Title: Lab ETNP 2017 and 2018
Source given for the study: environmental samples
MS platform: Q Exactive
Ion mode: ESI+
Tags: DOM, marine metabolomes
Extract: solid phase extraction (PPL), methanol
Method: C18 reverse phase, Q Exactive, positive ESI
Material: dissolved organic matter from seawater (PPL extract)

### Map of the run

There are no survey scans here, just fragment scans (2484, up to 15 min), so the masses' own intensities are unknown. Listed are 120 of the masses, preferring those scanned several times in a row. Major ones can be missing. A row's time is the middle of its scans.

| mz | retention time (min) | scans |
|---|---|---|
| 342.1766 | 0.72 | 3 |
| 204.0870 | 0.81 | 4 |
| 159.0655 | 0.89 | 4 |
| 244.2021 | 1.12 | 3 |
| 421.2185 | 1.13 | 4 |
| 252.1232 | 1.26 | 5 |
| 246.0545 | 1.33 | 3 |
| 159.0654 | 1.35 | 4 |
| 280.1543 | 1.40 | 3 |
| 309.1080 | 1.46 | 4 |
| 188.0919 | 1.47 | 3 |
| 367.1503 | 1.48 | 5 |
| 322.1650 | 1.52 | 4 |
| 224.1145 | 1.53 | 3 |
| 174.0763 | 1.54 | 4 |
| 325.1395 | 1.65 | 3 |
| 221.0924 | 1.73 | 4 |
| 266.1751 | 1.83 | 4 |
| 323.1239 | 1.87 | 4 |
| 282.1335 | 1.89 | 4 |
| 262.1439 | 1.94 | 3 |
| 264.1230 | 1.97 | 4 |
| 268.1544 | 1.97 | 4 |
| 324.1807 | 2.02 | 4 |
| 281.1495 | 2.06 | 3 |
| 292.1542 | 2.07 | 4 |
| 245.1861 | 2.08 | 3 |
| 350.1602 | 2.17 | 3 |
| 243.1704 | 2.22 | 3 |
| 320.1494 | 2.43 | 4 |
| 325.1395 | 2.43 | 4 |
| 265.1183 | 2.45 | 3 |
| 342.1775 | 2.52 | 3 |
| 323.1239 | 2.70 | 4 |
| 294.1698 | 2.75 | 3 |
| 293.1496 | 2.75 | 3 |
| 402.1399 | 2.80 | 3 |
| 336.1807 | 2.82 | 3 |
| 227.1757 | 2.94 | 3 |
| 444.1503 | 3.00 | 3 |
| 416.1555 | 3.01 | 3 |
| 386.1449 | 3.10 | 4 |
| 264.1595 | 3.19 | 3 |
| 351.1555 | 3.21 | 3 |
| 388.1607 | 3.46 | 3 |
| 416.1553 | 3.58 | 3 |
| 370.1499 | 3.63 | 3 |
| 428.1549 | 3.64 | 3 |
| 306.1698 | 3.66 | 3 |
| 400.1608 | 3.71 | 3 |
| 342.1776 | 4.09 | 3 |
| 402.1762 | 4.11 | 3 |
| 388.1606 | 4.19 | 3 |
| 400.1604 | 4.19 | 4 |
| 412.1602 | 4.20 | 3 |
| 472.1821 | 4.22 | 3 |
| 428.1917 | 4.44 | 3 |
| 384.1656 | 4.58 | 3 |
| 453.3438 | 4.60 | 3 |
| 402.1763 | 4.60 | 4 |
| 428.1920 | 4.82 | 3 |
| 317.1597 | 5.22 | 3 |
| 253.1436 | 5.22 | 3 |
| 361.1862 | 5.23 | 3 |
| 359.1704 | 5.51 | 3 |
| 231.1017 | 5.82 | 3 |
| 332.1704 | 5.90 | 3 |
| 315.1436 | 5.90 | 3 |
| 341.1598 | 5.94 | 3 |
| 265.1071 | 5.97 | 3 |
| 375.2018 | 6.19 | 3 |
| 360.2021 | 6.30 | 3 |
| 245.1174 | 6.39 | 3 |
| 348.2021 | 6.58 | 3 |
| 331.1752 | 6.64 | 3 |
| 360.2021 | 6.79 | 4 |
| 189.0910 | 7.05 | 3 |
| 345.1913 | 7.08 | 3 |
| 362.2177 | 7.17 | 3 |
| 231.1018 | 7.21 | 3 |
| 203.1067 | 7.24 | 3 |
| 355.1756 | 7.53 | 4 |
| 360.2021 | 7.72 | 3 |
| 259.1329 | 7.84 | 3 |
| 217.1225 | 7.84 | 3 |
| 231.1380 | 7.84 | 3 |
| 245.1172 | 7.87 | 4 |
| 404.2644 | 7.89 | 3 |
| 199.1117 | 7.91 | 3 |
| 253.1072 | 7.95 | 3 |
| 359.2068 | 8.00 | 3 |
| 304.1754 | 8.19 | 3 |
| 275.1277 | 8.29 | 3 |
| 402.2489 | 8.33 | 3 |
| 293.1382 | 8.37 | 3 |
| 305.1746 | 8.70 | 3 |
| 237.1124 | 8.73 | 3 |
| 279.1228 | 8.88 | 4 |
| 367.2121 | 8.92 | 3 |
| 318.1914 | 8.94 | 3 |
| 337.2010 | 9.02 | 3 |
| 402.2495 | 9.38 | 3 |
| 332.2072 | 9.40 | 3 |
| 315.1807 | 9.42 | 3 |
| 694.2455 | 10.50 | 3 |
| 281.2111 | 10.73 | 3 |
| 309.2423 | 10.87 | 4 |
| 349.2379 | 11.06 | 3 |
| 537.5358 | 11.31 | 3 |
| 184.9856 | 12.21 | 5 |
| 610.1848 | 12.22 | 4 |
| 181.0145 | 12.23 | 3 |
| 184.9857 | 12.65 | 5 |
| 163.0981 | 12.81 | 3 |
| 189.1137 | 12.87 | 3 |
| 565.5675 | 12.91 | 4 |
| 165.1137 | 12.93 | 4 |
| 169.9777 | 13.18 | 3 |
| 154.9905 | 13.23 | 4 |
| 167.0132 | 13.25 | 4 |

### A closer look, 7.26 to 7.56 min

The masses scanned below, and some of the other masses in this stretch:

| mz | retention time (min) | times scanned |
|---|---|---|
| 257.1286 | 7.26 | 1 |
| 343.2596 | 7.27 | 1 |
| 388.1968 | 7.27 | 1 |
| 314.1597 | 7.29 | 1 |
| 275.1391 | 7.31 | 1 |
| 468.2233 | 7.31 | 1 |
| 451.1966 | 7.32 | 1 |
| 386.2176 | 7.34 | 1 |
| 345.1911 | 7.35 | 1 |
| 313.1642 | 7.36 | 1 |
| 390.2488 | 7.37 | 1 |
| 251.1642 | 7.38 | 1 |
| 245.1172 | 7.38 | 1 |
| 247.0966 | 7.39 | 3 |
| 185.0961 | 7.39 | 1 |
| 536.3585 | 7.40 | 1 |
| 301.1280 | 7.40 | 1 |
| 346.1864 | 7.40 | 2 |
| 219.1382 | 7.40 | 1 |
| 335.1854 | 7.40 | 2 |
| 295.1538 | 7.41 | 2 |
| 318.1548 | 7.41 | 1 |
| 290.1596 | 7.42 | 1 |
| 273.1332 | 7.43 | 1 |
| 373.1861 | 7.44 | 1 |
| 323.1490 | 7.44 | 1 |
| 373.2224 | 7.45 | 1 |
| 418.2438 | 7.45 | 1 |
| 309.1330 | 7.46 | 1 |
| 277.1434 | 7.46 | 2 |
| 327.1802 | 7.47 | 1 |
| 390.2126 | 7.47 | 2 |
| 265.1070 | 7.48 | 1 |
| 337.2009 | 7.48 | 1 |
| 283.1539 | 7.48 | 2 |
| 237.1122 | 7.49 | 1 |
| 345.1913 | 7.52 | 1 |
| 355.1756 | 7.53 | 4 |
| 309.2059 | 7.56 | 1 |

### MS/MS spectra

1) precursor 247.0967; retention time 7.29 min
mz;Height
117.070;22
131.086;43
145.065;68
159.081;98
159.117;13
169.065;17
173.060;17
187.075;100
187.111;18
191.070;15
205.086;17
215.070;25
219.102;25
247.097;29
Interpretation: The ion is C14H15O4+. Estimated probability 1.00.
Assigned peaks: 117.070 C9H9+ | 131.086 C10H11+ | 145.065 C10H9O+ | 159.081 C11H11O+ (loss of C3H4O3) | 159.117 C12H15+ (loss of C2O4) | 169.065 C12H9O+ (loss of C2H6O3) | 173.060 C11H9O2+ (loss of C3H6O2) | 187.075 C12H11O2+ (loss of C2H4O2) | 191.070 C11H11O3+ (loss of C3H4O) | 205.086 C12H13O3+ (loss of C2H2O) | 215.070 C13H11O3+ (loss of CH4O) | 219.102 C13H15O3+ (loss of CO) | 247.097 C14H15O4+ precursor

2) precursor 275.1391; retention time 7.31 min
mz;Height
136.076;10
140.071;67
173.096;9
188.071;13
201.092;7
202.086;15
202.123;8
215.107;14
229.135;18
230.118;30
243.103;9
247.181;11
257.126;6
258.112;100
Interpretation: The ion is C15H19N2O3+. Estimated probability 0.98.
Assigned peaks: 136.076 C8H10NO+ | 140.071 C7H10NO2+ | 173.096 C12H13O+ | 188.071 C11H10NO2+ (loss of C4H9NO) | 201.092 C13H13O2+ (loss of C2H6N2O) | 202.086 C12H12NO2+ (loss of C3H7NO) | 202.123 C13H16NO+ (loss of C2H3NO2) | 215.107 C14H15O2+ (loss of CH4N2O) | 230.118 C14H16NO2+ (loss of CH3NO) | 258.112 C15H16NO3+ (loss of NH3)

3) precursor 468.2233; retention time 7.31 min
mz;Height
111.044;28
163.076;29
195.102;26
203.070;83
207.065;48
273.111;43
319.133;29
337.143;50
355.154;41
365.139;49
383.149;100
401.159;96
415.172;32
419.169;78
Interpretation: Ion C23H34NO9+, likely [M+NH4]+ of C23H30O9; structure open. Estimated probability 0.99.
Assigned peaks: 111.044 C6H7O2+ | 163.076 C10H11O2+ | 195.102 C11H15O3+ | 203.070 C12H11O3+ | 207.065 C11H11O4+ | 273.111 C16H17O4+ | 319.133 C21H19O3+ | 337.143 C21H21O4+ | 355.154 C21H23O5+ | 365.139 C22H21O5+ | 383.149 C22H23O6+ | 401.159 C22H25O7+ | 419.169 C22H27O8+

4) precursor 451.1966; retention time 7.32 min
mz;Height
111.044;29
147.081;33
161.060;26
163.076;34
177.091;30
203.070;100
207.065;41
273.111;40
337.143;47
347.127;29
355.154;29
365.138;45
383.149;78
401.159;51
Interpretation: Appears at about the same time as scan 3, and together they fit one molecule, C23H30O9, as [M+NH4]+ there and [M+H]+ here. The ion is then C23H31O9+.
Assigned peaks: 111.044 C6H7O2+ | 147.081 C10H11O+ | 161.060 C10H9O2+ | 163.076 C10H11O2+ | 177.091 C11H13O2+ | 203.070 C12H11O3+ | 207.065 C11H11O4+ | 273.111 C16H17O4+ | 337.143 C21H21O4+ | 347.127 C22H19O4+ | 355.154 C21H23O5+ | 365.138 C22H21O5+ | 383.149 C22H23O6+ | 401.159 C22H25O7+

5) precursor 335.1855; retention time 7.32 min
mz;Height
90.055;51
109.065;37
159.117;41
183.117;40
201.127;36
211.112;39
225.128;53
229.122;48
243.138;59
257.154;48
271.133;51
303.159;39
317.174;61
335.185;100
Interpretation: The ion is C19H27O5+. Estimated probability 1.00.
Assigned peaks: 109.065 C7H9O+ | 159.117 C12H15+ | 183.117 C14H15+ | 201.127 C14H17O+ | 225.128 C16H17O+ | 229.122 C15H17O2+ | 243.138 C16H19O2+ (loss of C3H8O3) | 257.154 C17H21O2+ (loss of C2H6O3) | 271.133 C17H19O3+ | 303.159 C18H23O4+ (loss of CH4O) | 317.174 C19H25O4+ (loss of H2O) | 335.185 C19H27O5+ precursor

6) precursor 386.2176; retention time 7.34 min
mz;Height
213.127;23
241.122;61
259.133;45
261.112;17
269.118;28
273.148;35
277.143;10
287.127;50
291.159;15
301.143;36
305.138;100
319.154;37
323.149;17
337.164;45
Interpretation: Ion C19H32NO7+, likely [M+NH4]+ of C19H28O7; structure open. Estimated probability 1.00.
Assigned peaks: 241.122 C16H17O2+ | 259.133 C16H19O3+ | 269.118 C17H17O3+ | 273.148 C17H21O3+ | 277.143 C16H21O4+ | 287.127 C17H19O4+ | 291.159 C17H23O4+ | 301.143 C18H21O4+ | 305.138 C17H21O5+ | 319.154 C18H23O5+ | 323.149 C17H23O6+ | 337.164 C18H25O6+

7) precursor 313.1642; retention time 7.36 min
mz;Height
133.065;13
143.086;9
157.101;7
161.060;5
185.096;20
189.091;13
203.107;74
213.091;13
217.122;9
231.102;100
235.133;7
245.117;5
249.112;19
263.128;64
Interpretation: Ion C16H25O6+, likely [M+H]+ of C16H24O6; structure open. Estimated probability 0.98.
Assigned peaks: 133.065 C9H9O+ | 143.086 C11H11+ | 157.101 C12H13+ | 161.060 C10H9O2+ | 185.096 C13H13O+ | 203.107 C13H15O2+ | 213.091 C14H13O2+ | 217.122 C14H17O2+ | 231.102 C14H15O3+ | 235.133 C14H19O3+ (loss of C2H6O3) | 245.117 C15H17O3+ | 249.112 C14H17O4+ | 263.128 C15H19O4+

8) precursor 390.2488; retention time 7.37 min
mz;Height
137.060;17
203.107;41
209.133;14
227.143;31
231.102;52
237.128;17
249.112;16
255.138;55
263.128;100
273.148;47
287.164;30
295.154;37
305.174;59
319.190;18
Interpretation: Formula candidates: C19H36NO7+, score 0.17. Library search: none.

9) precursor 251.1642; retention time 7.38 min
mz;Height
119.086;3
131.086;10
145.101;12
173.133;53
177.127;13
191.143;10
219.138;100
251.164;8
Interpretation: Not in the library, but it fragments like Methyl jasmonate (CCC=CCC1C(=O)CCC1CC(=O)OC) offset by +26.0157 = +C2H2. (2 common, 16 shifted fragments) Likely C15H22O3, observed as [M+H]+. The formula is firmer than the structure.
Assigned peaks: 119.086 C9H11+ | 131.086 C10H11+ | 145.101 C11H13+ | 173.133 C13H17+ (loss of C2H6O3) | 177.127 C12H17O+ (loss of C3H6O2) | 191.143 C13H19O+ (loss of C2H4O2) | 219.138 C14H19O2+ (loss of CH4O) | 251.164 C15H23O3+ precursor

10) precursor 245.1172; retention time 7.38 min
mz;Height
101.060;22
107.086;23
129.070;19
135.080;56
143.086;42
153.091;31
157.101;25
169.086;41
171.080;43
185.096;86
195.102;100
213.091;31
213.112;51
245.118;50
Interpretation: The ion is C15H17O3+. Estimated probability 0.99.
Assigned peaks: 101.060 C5H9O2+ | 107.086 C8H11+ | 129.070 C10H9+ | 135.080 C9H11O+ | 143.086 C11H11+ | 153.091 C9H13O2+ (loss of C6H4O) | 157.101 C12H13+ (loss of C3H4O3) | 169.086 C9H13O3+ (loss of C6H4) | 171.080 C12H11O+ (loss of C3H6O2) | 185.096 C13H13O+ (loss of C2H4O2) | 195.102 C11H15O3+ (loss of C4H2) | 213.091 C14H13O2+ (loss of CH4O) | 245.118 C15H17O3+ precursor

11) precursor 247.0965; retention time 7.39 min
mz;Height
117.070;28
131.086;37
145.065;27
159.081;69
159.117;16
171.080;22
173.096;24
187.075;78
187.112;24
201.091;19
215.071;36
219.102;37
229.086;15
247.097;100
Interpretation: The ion is C14H15O4+. Estimated probability 1.00.
Assigned peaks: 117.070 C9H9+ | 131.086 C10H11+ | 145.065 C10H9O+ | 159.081 C11H11O+ (loss of C3H4O3) | 159.117 C12H15+ (loss of C2O4) | 171.080 C12H11O+ (loss of C2H4O3) | 173.096 C12H13O+ (loss of C2H2O3) | 187.075 C12H11O2+ (loss of C2H4O2) | 201.091 C13H13O2+ (loss of CH2O2) | 215.071 C13H11O3+ (loss of CH4O) | 219.102 C13H15O3+ (loss of CO) | 229.086 C14H13O3+ (loss of H2O) | 247.097 C14H15O4+ precursor

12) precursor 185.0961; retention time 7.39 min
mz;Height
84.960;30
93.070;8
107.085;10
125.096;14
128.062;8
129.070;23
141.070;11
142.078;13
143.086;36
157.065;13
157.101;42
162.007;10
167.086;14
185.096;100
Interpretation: The ion is C13H13O+. Estimated probability 0.95.
Assigned peaks: 93.070 C7H9+ (loss of C6H4O) | 128.062 C10H8+• | 129.070 C10H9+ (loss of C3H4O) | 141.070 C11H9+ (loss of C2H4O) | 142.078 C11H10+• | 143.086 C11H11+ (loss of C2H2O) | 157.065 C11H9O+ (loss of C2H4) | 157.101 C12H13+ (loss of CO) | 167.086 C13H11+ (loss of H2O) | 185.096 C13H13O+ precursor

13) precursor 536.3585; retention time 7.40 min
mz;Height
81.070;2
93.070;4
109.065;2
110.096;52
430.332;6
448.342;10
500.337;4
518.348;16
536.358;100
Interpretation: The ion is C30H50NO7+. Estimated probability 0.99.
Assigned peaks: 93.070 C7H9+ | 110.096 C7H12N+ | 430.332 C27H44NO3+ | 448.342 C27H46NO4+ (loss of C3H4O3) | 500.337 C30H46NO5+ (loss of 2 H2O) | 518.348 C30H48NO6+ (loss of H2O) | 536.358 C30H50NO7+ precursor

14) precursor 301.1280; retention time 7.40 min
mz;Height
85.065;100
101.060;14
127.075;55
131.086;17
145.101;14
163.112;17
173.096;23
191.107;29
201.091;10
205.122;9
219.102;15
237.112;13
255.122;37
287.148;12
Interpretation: Ion formula probably C14H21O7+. This scan alone may not settle the call. Estimated probability 0.77.
Assigned peaks: 85.065 C5H9O+ | 101.060 C5H9O2+ | 127.075 C7H11O2+ | 131.086 C10H11+ | 145.101 C11H13+ | 163.112 C11H15O+ | 173.096 C12H13O+ | 191.107 C12H15O2+ | 201.091 C13H13O2+ | 205.122 C13H17O2+ (loss of CH4O5) | 219.102 C13H15O3+ | 237.112 C13H17O4+ (loss of CH2O2 + H2O) | 255.122 C13H19O5+ (loss of CH2O2)

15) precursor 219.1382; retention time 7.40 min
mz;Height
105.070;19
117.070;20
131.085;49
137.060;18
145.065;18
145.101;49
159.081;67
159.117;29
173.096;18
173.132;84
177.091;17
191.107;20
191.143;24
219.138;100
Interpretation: The ion is C14H19O2+. Estimated probability 1.00.
Assigned peaks: 105.070 C8H9+ | 117.070 C9H9+ | 131.085 C10H11+ (loss of C4H8O2) | 137.060 C8H9O2+ (loss of C6H10) | 145.065 C10H9O+ (loss of C4H10O) | 145.101 C11H13+ (loss of C3H6O2) | 159.081 C11H11O+ (loss of C3H8O) | 159.117 C12H15+ (loss of C2H4O2) | 173.096 C12H13O+ (loss of C2H6O) | 173.132 C13H17+ (loss of CH2O2) | 177.091 C11H13O2+ (loss of C3H6) | 191.107 C12H15O2+ (loss of C2H4) | 191.143 C13H19O+ (loss of CO) | 219.138 C14H19O2+ precursor

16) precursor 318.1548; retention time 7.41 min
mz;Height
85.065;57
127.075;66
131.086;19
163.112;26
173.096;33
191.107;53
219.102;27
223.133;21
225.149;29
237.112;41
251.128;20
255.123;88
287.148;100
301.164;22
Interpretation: Ion C14H24NO7+, likely [M+NH4]+ of C14H20O7; structure open. Estimated probability 0.97.
Assigned peaks: 85.065 C5H9O+ | 127.075 C7H11O2+ | 131.086 C10H11+ | 163.112 C11H15O+ | 173.096 C12H13O+ | 191.107 C12H15O2+ | 219.102 C13H15O3+ | 223.133 C13H19O3+ (loss of CH5NO4) | 225.149 C13H21O3+ (loss of CH3NO4) | 237.112 C13H17O4+ | 255.123 C13H19O5+ (loss of CH5NO2)

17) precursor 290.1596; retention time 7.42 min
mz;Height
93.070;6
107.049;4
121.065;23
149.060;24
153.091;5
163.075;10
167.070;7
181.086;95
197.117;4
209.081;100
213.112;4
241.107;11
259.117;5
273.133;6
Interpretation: Ion C13H24NO6+, likely [M+NH4]+ of C13H20O6; structure open. Estimated probability 0.99.
Assigned peaks: 93.070 C7H9+ | 107.049 C7H7O+ | 121.065 C8H9O+ | 149.060 C9H9O2+ | 153.091 C9H13O2+ | 163.075 C10H11O2+ | 181.086 C10H13O3+ | 209.081 C11H13O4+ | 213.112 C11H17O4+ (loss of C2H7NO2) | 241.107 C12H17O5+ | 259.117 C12H19O6+ (loss of CH5N) | 273.133 C13H21O6+ (loss of NH3)
Candidates for C13H20O6 [M+NH4]+, with the chance of each: trimethyl hept-4-ene-1,1,7-tricarboxylate, COC(=O)CCC=CCCC(C(=O)OC)C(=O)OC: 0.11 | C=C(C(=O)OC)C(CCCCC(=O)OC)C(=O)OC (in silico): 0.03 | something else: 0.86

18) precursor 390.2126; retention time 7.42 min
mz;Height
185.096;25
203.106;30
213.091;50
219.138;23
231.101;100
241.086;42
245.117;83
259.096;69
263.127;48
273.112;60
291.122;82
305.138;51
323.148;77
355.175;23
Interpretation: Ion C18H32NO8+, likely [M+NH4]+ of C18H28O8; structure open. Estimated probability 0.93.
Assigned peaks: 185.096 C13H13O+ | 203.106 C13H15O2+ | 213.091 C14H13O2+ | 245.117 C15H17O3+ | 259.096 C15H15O4+ | 263.127 C15H19O4+ | 273.112 C16H17O4+ | 291.122 C16H19O5+ | 305.138 C17H21O5+ | 323.148 C17H23O6+ | 355.175 C18H27O7+ (loss of H2O + NH3)

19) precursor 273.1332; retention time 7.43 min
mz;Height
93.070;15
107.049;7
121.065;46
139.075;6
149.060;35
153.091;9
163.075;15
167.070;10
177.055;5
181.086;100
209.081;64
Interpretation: Elutes with scan 17, and the two masses fit one molecule, C13H20O6, as [M+NH4]+ there and [M+H]+ here. The ion is then C13H21O6+.
Assigned peaks: 93.070 C7H9+ | 107.049 C7H7O+ | 121.065 C8H9O+ | 139.075 C8H11O2+ | 149.060 C9H9O2+ | 153.091 C9H13O2+ | 163.075 C10H11O2+ | 167.070 C9H11O3+ | 177.055 C10H9O3+ | 181.086 C10H13O3+ (loss of C3H8O3) | 209.081 C11H13O4+
Candidates for C13H20O6 [M+H]+, with the chance of each: trimethyl (E)-hept-3-ene-1,1,7-tricarboxylate, COC(=O)CCCC=CCC(C(=O)OC)C(=O)OC: 0.12 | C=C(C(=O)OC)C(CCCCC(=O)OC)C(=O)OC (in silico): 0.05 | something else: 0.83

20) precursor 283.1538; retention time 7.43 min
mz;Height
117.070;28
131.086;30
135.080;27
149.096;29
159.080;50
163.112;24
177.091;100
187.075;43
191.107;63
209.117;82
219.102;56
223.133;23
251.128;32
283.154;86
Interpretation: The ion is C15H23O5+. Estimated probability 0.91.
Assigned peaks: 117.070 C9H9+ | 131.086 C10H11+ | 135.080 C9H11O+ | 149.096 C10H13O+ | 163.112 C11H15O+ | 177.091 C11H13O2+ | 187.075 C12H11O2+ | 191.107 C12H15O2+ (loss of C3H8O3) | 209.117 C12H17O3+ (loss of C3H6O2) | 219.102 C13H15O3+ | 223.133 C13H19O3+ (loss of C2H4O2) | 251.128 C14H19O4+ (loss of CH4O) | 283.154 C15H23O5+ precursor

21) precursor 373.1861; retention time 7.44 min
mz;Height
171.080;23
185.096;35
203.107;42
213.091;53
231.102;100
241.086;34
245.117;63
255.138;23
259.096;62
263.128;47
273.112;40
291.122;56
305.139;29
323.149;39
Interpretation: Elutes with scan 18, and the two masses fit one molecule, C18H28O8, as [M+NH4]+ there and [M+H]+ here. The ion is then C18H29O8+.
Assigned peaks: 171.080 C12H11O+ | 185.096 C13H13O+ | 203.107 C13H15O2+ | 241.086 C15H13O3+ | 245.117 C15H17O3+ | 255.138 C17H19O2+ | 259.096 C15H15O4+ | 263.128 C15H19O4+ | 273.112 C16H17O4+ | 291.122 C16H19O5+ | 305.139 C17H21O5+ | 323.149 C17H23O6+

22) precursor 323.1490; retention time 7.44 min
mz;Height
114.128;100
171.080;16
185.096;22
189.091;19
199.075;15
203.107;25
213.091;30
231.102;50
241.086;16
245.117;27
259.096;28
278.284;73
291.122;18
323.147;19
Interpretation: The ion is C17H23O6+. Estimated probability 1.00.
Assigned peaks: 171.080 C12H11O+ | 185.096 C13H13O+ | 189.091 C12H13O2+ | 203.107 C13H15O2+ | 213.091 C14H13O2+ | 231.102 C14H15O3+ (loss of C3H8O3) | 241.086 C15H13O3+ | 245.117 C15H17O3+ (loss of C2H6O3) | 259.096 C15H15O4+ | 291.122 C16H19O5+ (loss of CH4O) | 323.147 C17H23O6+ precursor

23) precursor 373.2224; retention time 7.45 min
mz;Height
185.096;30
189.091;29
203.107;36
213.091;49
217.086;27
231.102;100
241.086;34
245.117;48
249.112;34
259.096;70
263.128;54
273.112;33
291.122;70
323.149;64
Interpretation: No confident formula. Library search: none.

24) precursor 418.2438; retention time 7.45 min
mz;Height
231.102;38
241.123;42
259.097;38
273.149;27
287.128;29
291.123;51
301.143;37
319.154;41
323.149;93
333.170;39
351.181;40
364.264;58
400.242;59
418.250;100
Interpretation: Likely calcium adduct ion: CaC15H39N4O5Na+. Estimated probability 0.56.

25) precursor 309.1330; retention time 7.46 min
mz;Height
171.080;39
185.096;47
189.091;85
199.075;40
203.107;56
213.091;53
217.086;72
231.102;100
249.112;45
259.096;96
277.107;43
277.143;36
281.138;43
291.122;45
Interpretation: The ion is C16H21O6+. Estimated probability 1.00.
Assigned peaks: 171.080 C12H11O+ | 185.096 C13H13O+ | 189.091 C12H13O2+ | 199.075 C13H11O2+ | 203.107 C13H15O2+ | 213.091 C14H13O2+ | 217.086 C13H13O3+ (loss of C3H8O3) | 231.102 C14H15O3+ (loss of C2H6O3) | 249.112 C14H17O4+ (loss of C2H4O2) | 259.096 C15H15O4+ | 277.107 C15H17O5+ (loss of CH4O) | 281.138 C15H21O5+ (loss of CO) | 291.122 C16H19O5+ (loss of H2O)

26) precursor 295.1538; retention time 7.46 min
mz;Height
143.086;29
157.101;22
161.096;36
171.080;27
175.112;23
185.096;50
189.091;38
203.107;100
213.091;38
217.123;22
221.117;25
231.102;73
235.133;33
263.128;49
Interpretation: The ion is C16H23O5+. Estimated probability 1.00.
Assigned peaks: 143.086 C11H11+ | 157.101 C12H13+ | 161.096 C11H13O+ | 175.112 C12H15O+ | 185.096 C13H13O+ | 189.091 C12H13O2+ | 203.107 C13H15O2+ (loss of C3H8O3) | 213.091 C14H13O2+ | 217.123 C14H17O2+ (loss of C2H6O3) | 221.117 C13H17O3+ (loss of C3H6O2) | 231.102 C14H15O3+ | 235.133 C14H19O3+ (loss of C2H4O2) | 263.128 C15H19O4+ (loss of CH4O)

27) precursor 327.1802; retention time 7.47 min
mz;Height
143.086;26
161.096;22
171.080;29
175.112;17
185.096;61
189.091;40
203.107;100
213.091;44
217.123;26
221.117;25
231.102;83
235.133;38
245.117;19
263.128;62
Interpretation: Ion C17H27O6+, likely [M+H]+ of C17H26O6; structure open. Estimated probability 0.97.
Assigned peaks: 143.086 C11H11+ | 161.096 C11H13O+ | 171.080 C12H11O+ | 175.112 C12H15O+ | 213.091 C14H13O2+ | 217.123 C14H17O2+ | 221.117 C13H17O3+ | 231.102 C14H15O3+ | 235.133 C14H19O3+ (loss of C3H8O3) | 245.117 C15H17O3+ | 263.128 C15H19O4+

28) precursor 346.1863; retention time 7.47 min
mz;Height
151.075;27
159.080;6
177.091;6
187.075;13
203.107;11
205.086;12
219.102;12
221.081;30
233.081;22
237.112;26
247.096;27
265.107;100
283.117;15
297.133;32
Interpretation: Ion C16H28NO7+, likely [M+NH4]+ of C16H24O7; structure open. Estimated probability 0.99.
Assigned peaks: 151.075 C9H11O2+ | 159.080 C11H11O+ | 177.091 C11H13O2+ | 187.075 C12H11O2+ | 203.107 C13H15O2+ | 219.102 C13H15O3+ | 233.081 C13H13O4+ | 237.112 C13H17O4+ | 247.096 C14H15O4+ | 265.107 C14H17O5+ | 283.117 C14H19O6+ | 297.133 C15H21O6+

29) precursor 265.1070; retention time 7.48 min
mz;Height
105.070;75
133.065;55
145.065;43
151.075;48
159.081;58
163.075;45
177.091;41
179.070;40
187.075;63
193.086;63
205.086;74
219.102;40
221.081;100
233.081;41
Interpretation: The ion is C14H17O5+. Estimated probability 1.00.
Assigned peaks: 105.070 C8H9+ | 133.065 C9H9O+ | 145.065 C10H9O+ | 151.075 C9H11O2+ | 159.081 C11H11O+ | 163.075 C10H11O2+ | 177.091 C11H13O2+ (loss of C3H4O3) | 179.070 C10H11O3+ (loss of C4H6O2) | 187.075 C12H11O2+ (loss of C2H6O3) | 193.086 C11H13O3+ (loss of C3H4O2) | 205.086 C12H13O3+ (loss of C2H4O2) | 219.102 C13H15O3+ (loss of CH2O2) | 221.081 C12H13O4+ (loss of C2H4O) | 233.081 C13H13O4+ (loss of CH4O)

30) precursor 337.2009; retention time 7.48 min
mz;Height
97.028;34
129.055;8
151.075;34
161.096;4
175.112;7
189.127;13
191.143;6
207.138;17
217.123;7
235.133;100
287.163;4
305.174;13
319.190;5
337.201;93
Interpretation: The ion is C19H29O5+. Estimated probability 1.00.
Assigned peaks: 97.028 C5H5O2+ | 129.055 C6H9O3+ | 151.075 C9H11O2+ | 161.096 C11H13O+ | 175.112 C12H15O+ | 189.127 C13H17O+ | 191.143 C13H19O+ | 207.138 C13H19O2+ | 217.123 C14H17O2+ | 235.133 C14H19O3+ | 319.190 C19H27O4+ (loss of H2O) | 337.201 C19H29O5+ precursor

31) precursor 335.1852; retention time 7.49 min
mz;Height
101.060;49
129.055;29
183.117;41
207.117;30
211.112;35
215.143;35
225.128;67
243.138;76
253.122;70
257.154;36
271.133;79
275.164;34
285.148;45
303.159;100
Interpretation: The ion is C19H27O5+. Estimated probability 1.00.
Assigned peaks: 101.060 C5H9O2+ | 129.055 C6H9O3+ | 183.117 C14H15+ | 207.117 C16H15+ | 215.143 C15H19O+ | 225.128 C16H17O+ | 243.138 C16H19O2+ (loss of C3H8O3) | 253.122 C17H17O2+ | 257.154 C17H21O2+ (loss of C2H6O3) | 271.133 C17H19O3+ | 275.164 C17H23O3+ (loss of C2H4O2) | 285.148 C18H21O3+ | 303.159 C18H23O4+ (loss of CH4O)

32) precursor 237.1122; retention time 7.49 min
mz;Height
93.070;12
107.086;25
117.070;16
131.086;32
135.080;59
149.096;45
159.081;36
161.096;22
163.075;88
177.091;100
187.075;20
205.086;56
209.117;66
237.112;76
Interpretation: The ion is C13H17O4+. Estimated probability 1.00.
Assigned peaks: 93.070 C7H9+ | 107.086 C8H11+ | 117.070 C9H9+ | 131.086 C10H11+ | 135.080 C9H11O+ | 149.096 C10H13O+ (loss of C3H4O3) | 159.081 C11H11O+ (loss of C2H6O3) | 161.096 C11H13O+ (loss of C2H4O3) | 163.075 C10H11O2+ (loss of C3H6O2) | 177.091 C11H13O2+ (loss of C2H4O2) | 187.075 C12H11O2+ | 205.086 C12H13O3+ (loss of CH4O) | 209.117 C12H17O3+ (loss of CO) | 237.112 C13H17O4+ precursor

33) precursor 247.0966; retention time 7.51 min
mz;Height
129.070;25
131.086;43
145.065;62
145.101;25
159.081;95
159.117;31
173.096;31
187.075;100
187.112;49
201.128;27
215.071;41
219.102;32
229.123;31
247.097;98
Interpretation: The ion is C14H15O4+. Estimated probability 1.00.
Assigned peaks: 129.070 C10H9+ | 131.086 C10H11+ | 145.065 C10H9O+ | 145.101 C11H13+ | 159.081 C11H11O+ (loss of C3H4O3) | 159.117 C12H15+ (loss of C2O4) | 173.096 C12H13O+ (loss of C2H2O3) | 187.075 C12H11O2+ (loss of C2H4O2) | 215.071 C13H11O3+ (loss of CH4O) | 219.102 C13H15O3+ (loss of CO) | 247.097 C14H15O4+ precursor

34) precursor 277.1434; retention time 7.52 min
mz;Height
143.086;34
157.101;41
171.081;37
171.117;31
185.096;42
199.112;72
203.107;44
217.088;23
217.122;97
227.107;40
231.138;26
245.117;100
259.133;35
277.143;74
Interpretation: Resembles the [M+H]+ spectrum of Psilostachyin B (C=C1C(=O)OC2C1CCC(C)=C1CCC(=O)OC12C, m/z 263.1278); the precursor differs by +CH2. 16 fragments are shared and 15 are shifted. Likely C16H20O4, observed as [M+H]+. The link is tentative.
Assigned peaks: 143.086 C11H11+ | 157.101 C12H13+ | 171.117 C13H15+ | 185.096 C13H13O+ (loss of C3H8O3) | 199.112 C14H15O+ (loss of C2H6O3) | 203.107 C13H15O2+ (loss of C3H6O2) | 217.122 C14H17O2+ (loss of C2H4O2) | 227.107 C15H15O2+ | 231.138 C15H19O2+ (loss of CH2O2) | 245.117 C15H17O3+ (loss of CH4O) | 259.133 C16H19O3+ (loss of H2O) | 277.143 C16H21O4+ precursor

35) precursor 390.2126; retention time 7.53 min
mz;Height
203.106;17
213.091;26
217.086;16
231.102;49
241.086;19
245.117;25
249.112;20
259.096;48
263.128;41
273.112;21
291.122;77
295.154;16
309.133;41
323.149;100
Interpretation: Ion C18H32NO8+, likely [M+NH4]+ of C18H28O8; structure open. Estimated probability 0.93.
Assigned peaks: 203.106 C13H15O2+ | 213.091 C14H13O2+ | 245.117 C15H17O3+ | 259.096 C15H15O4+ | 263.128 C15H19O4+ | 273.112 C16H17O4+ | 291.122 C16H19O5+ | 295.154 C16H23O5+ | 309.133 C16H21O6+ | 323.149 C17H23O6+

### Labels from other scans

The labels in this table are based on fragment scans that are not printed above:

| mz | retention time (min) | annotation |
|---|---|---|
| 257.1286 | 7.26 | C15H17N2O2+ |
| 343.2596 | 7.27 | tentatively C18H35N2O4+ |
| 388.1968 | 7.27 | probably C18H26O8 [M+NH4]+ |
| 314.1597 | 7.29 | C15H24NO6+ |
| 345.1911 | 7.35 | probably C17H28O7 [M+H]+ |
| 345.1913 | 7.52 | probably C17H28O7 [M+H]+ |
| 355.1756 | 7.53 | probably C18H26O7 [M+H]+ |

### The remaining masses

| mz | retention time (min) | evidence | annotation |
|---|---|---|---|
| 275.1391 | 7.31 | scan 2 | C15H19N2O3+ |
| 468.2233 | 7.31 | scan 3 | probably C23H30O9 [M+NH4]+ |
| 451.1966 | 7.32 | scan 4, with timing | probably [M+H]+ of the molecule that gives 468.2233 (C23H30O9) |
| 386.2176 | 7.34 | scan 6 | probably C19H28O7 [M+NH4]+ |
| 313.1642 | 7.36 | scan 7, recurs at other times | probably C16H24O6 [M+H]+ (perhaps background, or a peak's tail) |
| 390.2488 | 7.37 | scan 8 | not assigned |
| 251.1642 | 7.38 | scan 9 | probably C15H22O3 [M+H]+ |
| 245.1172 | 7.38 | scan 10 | C15H17O3+ |
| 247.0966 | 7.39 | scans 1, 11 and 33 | C14H15O4+ |
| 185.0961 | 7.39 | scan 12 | C13H13O+ |
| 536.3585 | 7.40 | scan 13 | C30H50NO7+ |
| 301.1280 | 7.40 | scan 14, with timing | probably [M+H]+ of the molecule that gives 318.1548 (C14H20O7) |
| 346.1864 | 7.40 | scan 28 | probably C16H24O7 [M+NH4]+ |
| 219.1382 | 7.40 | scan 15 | C14H19O2+ |
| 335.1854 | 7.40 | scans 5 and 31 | C19H27O5+ |
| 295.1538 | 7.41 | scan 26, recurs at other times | C16H23O5+ (perhaps background, or a peak's tail) |
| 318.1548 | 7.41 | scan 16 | probably C14H20O7 [M+NH4]+ |
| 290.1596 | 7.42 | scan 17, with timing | probably [M+NH4]+ of the molecule that gives 273.1332 (C13H20O6) |
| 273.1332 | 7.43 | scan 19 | probably C13H20O6 [M+H]+ |
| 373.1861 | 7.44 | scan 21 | probably C18H28O8 [M+H]+ |
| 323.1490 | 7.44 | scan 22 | C17H23O6+ |
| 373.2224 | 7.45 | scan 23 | not assigned |
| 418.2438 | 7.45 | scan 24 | probably a calcium adduct ion |
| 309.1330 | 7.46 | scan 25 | C16H21O6+ |
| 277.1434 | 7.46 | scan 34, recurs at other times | probably C16H20O4 [M+H]+ (perhaps background, or a peak's tail) |
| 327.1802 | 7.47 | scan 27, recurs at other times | probably C17H26O6 [M+H]+ (perhaps background, or a peak's tail) |
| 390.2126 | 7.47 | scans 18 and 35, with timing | probably [M+NH4]+ of the molecule that gives 373.1861 (C18H28O8) |
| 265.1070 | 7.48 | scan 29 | C14H17O5+ |
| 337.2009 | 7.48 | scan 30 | C19H29O5+ |
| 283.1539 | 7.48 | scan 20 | C15H23O5+ |
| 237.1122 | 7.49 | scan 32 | C13H17O4+ |
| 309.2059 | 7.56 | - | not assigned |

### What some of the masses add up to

- At 7.31 min, 2 masses probably come from one molecule, C23H30O9: 468.2233 [M+NH4]+ and 451.1966 [M+H]+.
- At 7.41 min, 2 masses probably come from one molecule, C14H20O7: 318.1548 [M+NH4]+ and 301.1280 [M+H]+.
- At 7.43 min, 2 masses probably come from one molecule, C13H20O6: 273.1332 [M+H]+ and 290.1596 [M+NH4]+.
- At 7.44 min, 2 masses probably come from one molecule, C18H28O8: 373.1861 [M+H]+ and 390.2126 [M+NH4]+.